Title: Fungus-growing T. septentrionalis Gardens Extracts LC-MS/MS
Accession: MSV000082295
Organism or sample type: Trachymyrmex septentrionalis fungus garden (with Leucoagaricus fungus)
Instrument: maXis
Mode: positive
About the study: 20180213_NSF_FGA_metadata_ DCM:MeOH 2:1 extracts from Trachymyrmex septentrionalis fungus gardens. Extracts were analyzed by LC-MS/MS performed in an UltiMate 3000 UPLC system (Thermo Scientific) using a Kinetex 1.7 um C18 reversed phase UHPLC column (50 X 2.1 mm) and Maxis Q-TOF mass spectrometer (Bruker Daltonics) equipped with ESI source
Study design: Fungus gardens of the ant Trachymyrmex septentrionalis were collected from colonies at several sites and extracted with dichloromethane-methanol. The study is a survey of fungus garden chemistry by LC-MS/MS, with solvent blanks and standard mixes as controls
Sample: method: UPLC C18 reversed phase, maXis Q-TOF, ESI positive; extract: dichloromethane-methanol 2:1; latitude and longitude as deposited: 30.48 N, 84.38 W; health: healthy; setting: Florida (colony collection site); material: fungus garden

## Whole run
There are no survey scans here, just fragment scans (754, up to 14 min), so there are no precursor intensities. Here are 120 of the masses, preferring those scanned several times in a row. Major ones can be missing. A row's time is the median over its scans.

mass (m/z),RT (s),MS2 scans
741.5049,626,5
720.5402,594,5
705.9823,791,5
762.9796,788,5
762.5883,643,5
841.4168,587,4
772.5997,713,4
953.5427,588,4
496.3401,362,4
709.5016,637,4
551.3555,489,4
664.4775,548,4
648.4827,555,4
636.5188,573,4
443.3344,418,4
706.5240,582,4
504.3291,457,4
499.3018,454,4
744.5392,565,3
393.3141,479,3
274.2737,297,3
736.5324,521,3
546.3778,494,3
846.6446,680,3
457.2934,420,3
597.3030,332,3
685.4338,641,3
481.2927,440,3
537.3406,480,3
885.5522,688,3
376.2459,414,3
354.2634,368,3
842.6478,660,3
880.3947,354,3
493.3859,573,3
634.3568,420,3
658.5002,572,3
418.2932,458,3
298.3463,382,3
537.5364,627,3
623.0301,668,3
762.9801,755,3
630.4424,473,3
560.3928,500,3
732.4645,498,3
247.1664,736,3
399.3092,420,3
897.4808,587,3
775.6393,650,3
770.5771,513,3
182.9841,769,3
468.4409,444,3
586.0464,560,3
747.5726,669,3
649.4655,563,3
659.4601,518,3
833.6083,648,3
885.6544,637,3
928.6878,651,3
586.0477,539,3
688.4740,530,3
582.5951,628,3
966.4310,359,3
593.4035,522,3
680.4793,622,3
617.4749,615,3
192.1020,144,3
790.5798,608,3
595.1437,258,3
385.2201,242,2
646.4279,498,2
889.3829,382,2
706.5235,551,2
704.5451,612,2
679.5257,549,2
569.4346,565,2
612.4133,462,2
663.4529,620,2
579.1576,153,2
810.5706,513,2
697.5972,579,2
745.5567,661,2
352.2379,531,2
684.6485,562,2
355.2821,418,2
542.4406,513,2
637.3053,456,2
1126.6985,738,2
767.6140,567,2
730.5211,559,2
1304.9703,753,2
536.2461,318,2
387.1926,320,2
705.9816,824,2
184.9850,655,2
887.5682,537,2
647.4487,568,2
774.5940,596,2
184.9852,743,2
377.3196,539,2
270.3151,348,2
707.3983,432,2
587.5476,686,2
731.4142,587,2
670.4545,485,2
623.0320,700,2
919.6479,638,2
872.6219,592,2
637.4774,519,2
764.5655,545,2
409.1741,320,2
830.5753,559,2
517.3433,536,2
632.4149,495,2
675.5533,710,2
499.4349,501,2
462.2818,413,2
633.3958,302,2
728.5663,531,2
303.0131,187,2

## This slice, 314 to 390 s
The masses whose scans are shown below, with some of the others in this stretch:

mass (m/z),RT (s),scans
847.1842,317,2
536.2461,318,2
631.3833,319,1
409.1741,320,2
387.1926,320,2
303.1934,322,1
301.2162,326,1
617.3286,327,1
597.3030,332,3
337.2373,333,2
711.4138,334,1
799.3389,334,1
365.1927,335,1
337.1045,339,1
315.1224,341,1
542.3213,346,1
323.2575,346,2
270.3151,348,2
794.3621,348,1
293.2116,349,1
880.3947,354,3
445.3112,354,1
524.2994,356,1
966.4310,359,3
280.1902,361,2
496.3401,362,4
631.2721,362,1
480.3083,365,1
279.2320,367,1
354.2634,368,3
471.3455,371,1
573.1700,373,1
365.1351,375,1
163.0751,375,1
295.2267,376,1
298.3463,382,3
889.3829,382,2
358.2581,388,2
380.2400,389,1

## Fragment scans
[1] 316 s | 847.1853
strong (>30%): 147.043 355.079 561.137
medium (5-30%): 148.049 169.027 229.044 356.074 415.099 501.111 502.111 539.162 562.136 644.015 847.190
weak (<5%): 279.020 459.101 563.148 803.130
[M+Na]+ of C43H36O17; a weak lead is CC(=O)OC1C(COC(=O)C=Cc2ccc(O)cc2)OC(Oc2c(-c3ccc(O)cc3)oc3cc(O)cc(O)c3c2=O)C(OC(=O)C=Cc2ccc(O)cc2)C1OC(C)=O or something close to it. Estimated probability 0.52. Likely class: Flavonoids.
Assigned peaks: 147.043 = C9H7O2+; 169.027 = C9H6NaO2+; 847.190 = C43H36NaO17+ (precursor)
Chance of each structure for C43H36O17 [M+Na]+: CC(=O)OC1C(COC(=O)C=Cc2ccc(O)cc2)OC(Oc2c(-c3ccc(O)cc3)oc3cc(O)cc(O)c3c2=O)C(OC(=O)C=Cc2ccc(O)cc2)C1OC(C)=O (0.31); CC(=O)OC1C(Oc2c(-c3ccc(O)cc3)oc3cc(O)cc(O)c3c2=O)OC(COC(=O)C=Cc2ccc(O)cc2)C(OC(=O)C=Cc2ccc(O)cc2)C1OC(C)=O (0.25); CC(=O)OCC1OC(Oc2c(-c3ccc(O)cc3)oc3cc(O)cc(O)c3c2=O)C(OC(=O)C=Cc2ccc(O)cc2)C(OC(C)=O)C1OC(=O)C=Cc1ccc(O)cc1 (0.10); other (0.34)

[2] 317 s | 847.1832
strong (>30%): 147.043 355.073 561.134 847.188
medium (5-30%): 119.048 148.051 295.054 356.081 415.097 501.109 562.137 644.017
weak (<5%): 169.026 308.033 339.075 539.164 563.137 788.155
[M+Na]+ of C43H36O17; a weak lead is CC(=O)OC1C(COC(=O)C=Cc2ccc(O)cc2)OC(Oc2c(-c3ccc(O)cc3)oc3cc(O)cc(O)c3c2=O)C(OC(=O)C=Cc2ccc(O)cc2)C1OC(C)=O or something close to it. Estimated probability 0.52. Likely class: Flavonoids.
Assigned peaks: 119.048 = C6H8NaO+; 147.043 = C9H7O2+; 169.026 = C9H6NaO2+; 847.188 = C43H36NaO17+ (precursor)
Chance of each structure for C43H36O17 [M+Na]+: CC(=O)OC1C(COC(=O)C=Cc2ccc(O)cc2)OC(Oc2c(-c3ccc(O)cc3)oc3cc(O)cc(O)c3c2=O)C(OC(=O)C=Cc2ccc(O)cc2)C1OC(C)=O (0.31); CC(=O)OC1C(Oc2c(-c3ccc(O)cc3)oc3cc(O)cc(O)c3c2=O)OC(COC(=O)C=Cc2ccc(O)cc2)C(OC(=O)C=Cc2ccc(O)cc2)C1OC(C)=O (0.25); CC(=O)OCC1OC(Oc2c(-c3ccc(O)cc3)oc3cc(O)cc(O)c3c2=O)C(OC(=O)C=Cc2ccc(O)cc2)C(OC(C)=O)C1OC(=O)C=Cc1ccc(O)cc1 (0.10); other (0.34)

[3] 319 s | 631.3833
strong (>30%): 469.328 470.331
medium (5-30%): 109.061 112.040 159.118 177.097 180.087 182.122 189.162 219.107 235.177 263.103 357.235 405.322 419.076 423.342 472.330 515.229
Losses from the precursor: C6H10O5 to 469.328. Low-mass fragments fit 159.118 C12H15+, 112.040 C5H6NO2+.

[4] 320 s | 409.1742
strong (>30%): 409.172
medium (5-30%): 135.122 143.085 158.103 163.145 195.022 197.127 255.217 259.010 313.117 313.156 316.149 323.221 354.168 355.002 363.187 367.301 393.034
Tentative composition C21H26N2NaO5+. Another ion of the same compound would help confirm this.

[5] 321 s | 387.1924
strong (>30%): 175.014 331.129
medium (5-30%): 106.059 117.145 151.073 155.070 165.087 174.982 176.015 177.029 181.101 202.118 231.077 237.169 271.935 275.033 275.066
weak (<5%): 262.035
[M+H]+ of C21H26N2O5; a weak lead is C#CCCCCC(=O)NC(=O)CC(NC(=O)CCc1ccc(C)cc1)C(=O)O or something close to it. A better scan would help confirm this. Estimated probability 0.53.
Assigned peaks: 155.070 = C8H11O3+; 165.087 = C5H13N2O4+; 177.029 = C8H5N2O3+; 181.101 = C14H13+; 231.077 = C12H11N2O3+; 275.066 = C13H11N2O5+; 331.129 = C17H19N2O5+
Chance of each structure for C21H26N2O5 [M+H]+: C#CCCCCC(=O)NC(=O)CC(NC(=O)CCc1ccc(C)cc1)C(=O)O (0.31); other (0.69)

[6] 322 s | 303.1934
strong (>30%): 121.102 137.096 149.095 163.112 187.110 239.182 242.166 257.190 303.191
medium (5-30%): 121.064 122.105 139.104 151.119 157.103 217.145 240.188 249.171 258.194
Losses from the precursor: CH2O2 to 257.190. Low-mass fragments fit 121.102 C9H13+.

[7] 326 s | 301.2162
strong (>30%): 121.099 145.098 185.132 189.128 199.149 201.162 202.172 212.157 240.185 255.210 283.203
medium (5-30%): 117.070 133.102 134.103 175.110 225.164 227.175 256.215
The ion is C20H29O2+.

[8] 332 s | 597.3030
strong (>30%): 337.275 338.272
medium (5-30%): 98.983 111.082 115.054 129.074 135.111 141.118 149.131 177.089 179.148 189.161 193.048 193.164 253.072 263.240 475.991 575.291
A weak lead: LPI 18:2, C27H49O12P, [M+H]+. Estimated probability 0.60.
Assigned peaks: 115.054 = C9H7+; 253.072 = C12H13O6+; 337.275 = C21H37O3+

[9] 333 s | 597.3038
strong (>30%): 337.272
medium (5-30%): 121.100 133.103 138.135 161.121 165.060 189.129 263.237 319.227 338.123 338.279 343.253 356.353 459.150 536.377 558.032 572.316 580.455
A weak lead: LPI 18:2, C27H49O12P, [M+H]+. Estimated probability 0.64.
Assigned peaks: 121.100 = C9H13+; 189.129 = C13H17O+; 263.237 = C18H31O+; 319.227 = C20H31O3+; 337.272 = C21H37O3+

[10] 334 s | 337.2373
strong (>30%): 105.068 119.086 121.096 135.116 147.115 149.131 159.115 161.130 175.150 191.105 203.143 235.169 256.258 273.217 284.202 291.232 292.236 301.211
The ion is C20H33O4+. A better scan would help confirm this. Some main peaks are unassigned, so the spectrum may be mixed.

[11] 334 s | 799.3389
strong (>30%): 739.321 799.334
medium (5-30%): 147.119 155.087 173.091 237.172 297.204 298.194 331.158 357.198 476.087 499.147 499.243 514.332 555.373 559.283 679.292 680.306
Tentative composition C38H55O18+. Estimated probability 0.54.
Assigned peaks: 155.087 = C12H11+; 297.204 = C17H29O4+; 298.194 = C20H26O2+•; 331.158 = C12H27O10+; 499.147 = C22H27O13+; 499.243 = C21H39O13+; 679.292 = C34H47O14+; 680.306 = C34H48O14+•; 739.321 = C36H51O16+; 799.334 = C38H55O18+ (precursor)

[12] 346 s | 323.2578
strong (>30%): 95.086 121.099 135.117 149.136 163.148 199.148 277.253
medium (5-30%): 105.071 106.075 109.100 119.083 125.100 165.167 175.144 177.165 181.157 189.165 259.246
Ion C20H35O3+, likely [M+H]+ of C20H34O3; structure open.

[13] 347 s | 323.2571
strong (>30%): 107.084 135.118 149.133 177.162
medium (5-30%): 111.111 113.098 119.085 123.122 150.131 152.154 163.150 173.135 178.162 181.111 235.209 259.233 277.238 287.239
Ion C20H35O3+, likely [M+H]+ of C20H34O3; structure open. Some main peaks are unassigned, so the spectrum may be mixed.

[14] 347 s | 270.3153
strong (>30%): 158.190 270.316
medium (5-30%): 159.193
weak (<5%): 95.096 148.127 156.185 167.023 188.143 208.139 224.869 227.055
[M]+ of C18H40N; best candidate, uncertain: Dimethyldioctylammonium, CCCCCCCC[N+](C)(C)CCCCCCCC. Estimated probability 0.59.
Assigned peaks: 158.190 = C10H24N+; 270.316 = C18H40N+ (precursor)
Chance of each structure for C18H40N [M]+: Dimethyldioctylammonium, CCCCCCCC[N+](C)(C)CCCCCCCC (0.59); other (0.41)

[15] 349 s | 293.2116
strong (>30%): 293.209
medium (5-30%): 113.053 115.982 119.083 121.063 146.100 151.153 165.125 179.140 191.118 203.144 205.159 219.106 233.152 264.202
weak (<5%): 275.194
Tentative composition C18H29O3+. This spectrum alone may not be enough to confirm it.

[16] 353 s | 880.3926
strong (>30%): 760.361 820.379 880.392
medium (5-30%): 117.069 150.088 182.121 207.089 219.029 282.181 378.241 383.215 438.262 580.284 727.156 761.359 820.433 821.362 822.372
Tentative composition C40H63O21+. What was isolated is the M+1 isotope of that ion.

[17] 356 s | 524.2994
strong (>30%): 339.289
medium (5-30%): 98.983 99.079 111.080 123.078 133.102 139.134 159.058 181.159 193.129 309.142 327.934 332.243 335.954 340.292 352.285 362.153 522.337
A weak lead: LPS 18:1, C24H46NO9P, [M+H]+. Estimated probability 0.57.
Assigned peaks: 98.983 = H4O4P+; 111.080 = C7H11O+; 133.102 = C10H13+; 181.159 = C12H21O+; 332.243 = C17H34NO5+; 339.289 = C21H39O3+; 352.285 = C21H38NO3+

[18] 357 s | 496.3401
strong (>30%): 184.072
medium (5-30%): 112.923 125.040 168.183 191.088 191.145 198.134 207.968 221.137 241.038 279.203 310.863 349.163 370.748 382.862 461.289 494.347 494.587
Tentative composition C24H51NO7P+. Estimated probability 0.81. Likely class: Glycerophospholipids.
Assigned peaks: 184.072 = C5H15NO4P+

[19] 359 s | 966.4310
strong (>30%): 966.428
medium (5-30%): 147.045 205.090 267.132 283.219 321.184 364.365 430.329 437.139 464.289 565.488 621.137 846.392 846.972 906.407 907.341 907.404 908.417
Losses from the precursor: C2H4O2 to 906.407.

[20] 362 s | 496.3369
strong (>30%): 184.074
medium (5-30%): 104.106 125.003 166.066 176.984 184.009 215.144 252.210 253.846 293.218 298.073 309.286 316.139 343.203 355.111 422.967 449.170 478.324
Level 3: LPC 16:0 | C24H50NO7P | [M+H]+.
Assigned peaks: 104.106 = C5H14NO+; 166.066 = C12H8N+; 184.074 = C5H15NO4P+; 215.144 = C15H19O+

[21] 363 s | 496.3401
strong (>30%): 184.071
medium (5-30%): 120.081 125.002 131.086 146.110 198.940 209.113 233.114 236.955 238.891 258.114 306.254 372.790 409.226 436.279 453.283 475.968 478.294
Tentative composition C24H51NO7P+.

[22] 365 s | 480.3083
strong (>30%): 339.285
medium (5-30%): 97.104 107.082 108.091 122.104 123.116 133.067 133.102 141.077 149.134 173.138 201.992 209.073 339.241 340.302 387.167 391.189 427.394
Tentative composition C23H47NO7P+.

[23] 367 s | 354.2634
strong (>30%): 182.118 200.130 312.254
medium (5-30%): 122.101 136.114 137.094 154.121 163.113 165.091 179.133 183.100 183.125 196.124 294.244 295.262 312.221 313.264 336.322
Ion C20H36NO4+, likely [M+H]+ of C20H35NO4; structure open. Estimated probability 0.81.
Assigned peaks: 165.091 = C10H13O2+; 182.118 = C10H16NO2+; 183.100 = C10H15O3+; 200.130 = C10H18NO3+; 294.244 = C18H32NO2+; 295.262 = C19H35O2+; 312.254 = C18H34NO3+

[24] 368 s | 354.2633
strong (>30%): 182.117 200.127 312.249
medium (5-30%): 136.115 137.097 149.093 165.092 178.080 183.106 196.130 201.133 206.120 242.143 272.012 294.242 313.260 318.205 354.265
Ion C20H36NO4+, likely [M+H]+ of C20H35NO4; structure open. A better scan would help confirm this. Estimated probability 0.71.
Assigned peaks: 137.097 = C9H13O+; 165.092 = C10H13O2+; 182.117 = C10H16NO2+; 200.127 = C10H18NO3+; 294.242 = C18H32NO2+; 354.265 = C20H36NO4+ (precursor)

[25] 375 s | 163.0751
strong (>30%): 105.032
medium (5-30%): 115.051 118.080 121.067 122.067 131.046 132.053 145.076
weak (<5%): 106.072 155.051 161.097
Ion C10H11O2+, likely [M+H]+ of C10H10O2; structure open. Estimated probability 0.95.
Assigned peaks: 105.032 = C7H5O+
Chance of each structure for C10H10O2 [M+H]+: Benzoylacetone, CC(=O)CC(=O)c1ccccc1 (0.41); Allyl benzoate, C=CCOC(=O)c1ccccc1 (0.10); 1-(7-methoxycyclohepta-1,3,4,6-tetraen-1-yl)ethanone, COC1=CC=C=CC=C1C(C)=O (0.08); other (0.41)

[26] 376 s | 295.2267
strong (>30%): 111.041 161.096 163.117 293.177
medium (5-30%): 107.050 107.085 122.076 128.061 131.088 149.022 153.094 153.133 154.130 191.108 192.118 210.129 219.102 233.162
Ion C18H31O3+, likely [M+H]+ of C18H30O3; structure open. Some main peaks are unassigned, so the spectrum may be mixed.

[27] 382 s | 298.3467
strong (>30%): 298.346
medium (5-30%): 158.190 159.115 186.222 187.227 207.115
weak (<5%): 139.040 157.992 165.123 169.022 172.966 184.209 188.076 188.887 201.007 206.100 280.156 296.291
The ion is C20H44N+.

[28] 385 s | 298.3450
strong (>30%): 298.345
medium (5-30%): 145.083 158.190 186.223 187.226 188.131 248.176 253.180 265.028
Tentative composition C20H44N+.

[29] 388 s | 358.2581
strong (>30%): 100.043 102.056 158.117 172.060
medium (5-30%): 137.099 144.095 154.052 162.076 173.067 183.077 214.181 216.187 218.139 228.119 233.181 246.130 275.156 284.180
Tentative composition C19H36NO5+. A better scan would help confirm this. Estimated probability 0.79.
Assigned peaks: 102.056 = C4H8NO2+; 158.117 = C8H16NO2+; 162.076 = C6H12NO4+; 172.060 = C7H10NO4+; 214.181 = C12H24NO2+; 218.139 = C10H20NO4+

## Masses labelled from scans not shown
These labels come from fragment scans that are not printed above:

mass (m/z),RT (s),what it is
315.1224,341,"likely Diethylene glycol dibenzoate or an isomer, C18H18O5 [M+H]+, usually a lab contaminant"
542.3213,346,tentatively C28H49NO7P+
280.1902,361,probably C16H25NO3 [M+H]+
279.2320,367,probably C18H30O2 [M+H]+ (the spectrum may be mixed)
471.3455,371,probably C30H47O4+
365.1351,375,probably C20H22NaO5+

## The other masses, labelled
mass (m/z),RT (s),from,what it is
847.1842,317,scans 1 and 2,"tentatively CC(=O)OC1C(COC(=O)C=Cc2ccc(O)cc2)OC(Oc2c(-c3ccc(O)cc3)oc3cc(O)cc(O)c3c2=O)C(OC(=O)C=Cc2ccc(O)cc2)C1OC(C)=O or an isomer, C43H36O17 [M+Na]+"
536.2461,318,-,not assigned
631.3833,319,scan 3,not assigned
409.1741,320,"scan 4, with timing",probably [M+Na]+ of the molecule that gives 387.1926 (C21H26N2O5)
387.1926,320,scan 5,"tentatively C#CCCCCC(=O)NC(=O)CC(NC(=O)CCc1ccc(C)cc1)C(=O)O or an isomer, C21H26N2O5 [M+H]+"
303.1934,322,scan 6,not assigned
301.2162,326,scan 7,probably C20H29O2+
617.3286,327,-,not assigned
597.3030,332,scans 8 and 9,"tentatively LPI 18:2, C27H49O12P [M+H]+"
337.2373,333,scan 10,probably C20H33O4+ (the spectrum may be mixed)
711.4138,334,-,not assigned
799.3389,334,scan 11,tentatively C38H55O18+
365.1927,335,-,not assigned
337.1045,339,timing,"probably [M+Na]+ of the molecule that gives 315.1224 (likely Diethylene glycol dibenzoate or an isomer), usually a lab contaminant"
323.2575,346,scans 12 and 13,probably C20H34O3 [M+H]+
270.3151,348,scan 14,"tentatively Dimethyldioctylammonium, C18H40N [M]+, usually a lab contaminant"
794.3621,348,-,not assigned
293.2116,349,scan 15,tentatively C18H29O3+
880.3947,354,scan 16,perhaps an isotope peak of C40H63O21+
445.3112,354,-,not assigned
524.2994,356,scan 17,"tentatively LPS 18:1, C24H46NO9P [M+H]+"
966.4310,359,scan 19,not assigned
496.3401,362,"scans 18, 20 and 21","LPC 16:0, C24H50NO7P [M+H]+"
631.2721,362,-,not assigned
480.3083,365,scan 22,tentatively C23H47NO7P+
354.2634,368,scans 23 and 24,probably C20H35NO4 [M+H]+
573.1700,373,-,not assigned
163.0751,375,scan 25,probably C10H10O2 [M+H]+
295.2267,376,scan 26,probably C18H30O3 [M+H]+ (the spectrum may be mixed)
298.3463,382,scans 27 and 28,probably C20H44N+
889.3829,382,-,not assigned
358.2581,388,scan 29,tentatively C19H36NO5+
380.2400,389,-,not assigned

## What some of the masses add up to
- At 320 s, 2 masses probably come from one molecule, tentatively C#CCCCCC(=O)NC(=O)CC(NC(=O)CCc1ccc(C)cc1)C(=O)O or an isomer (C21H26N2O5): 387.1926 [M+H]+ and 409.1741 [M+Na]+.
- At 341 s, 2 masses probably come from one molecule, likely Diethylene glycol dibenzoate or an isomer (C18H18O5), usually a lab contaminant: 315.1224 [M+H]+ and 337.1045 [M+Na]+.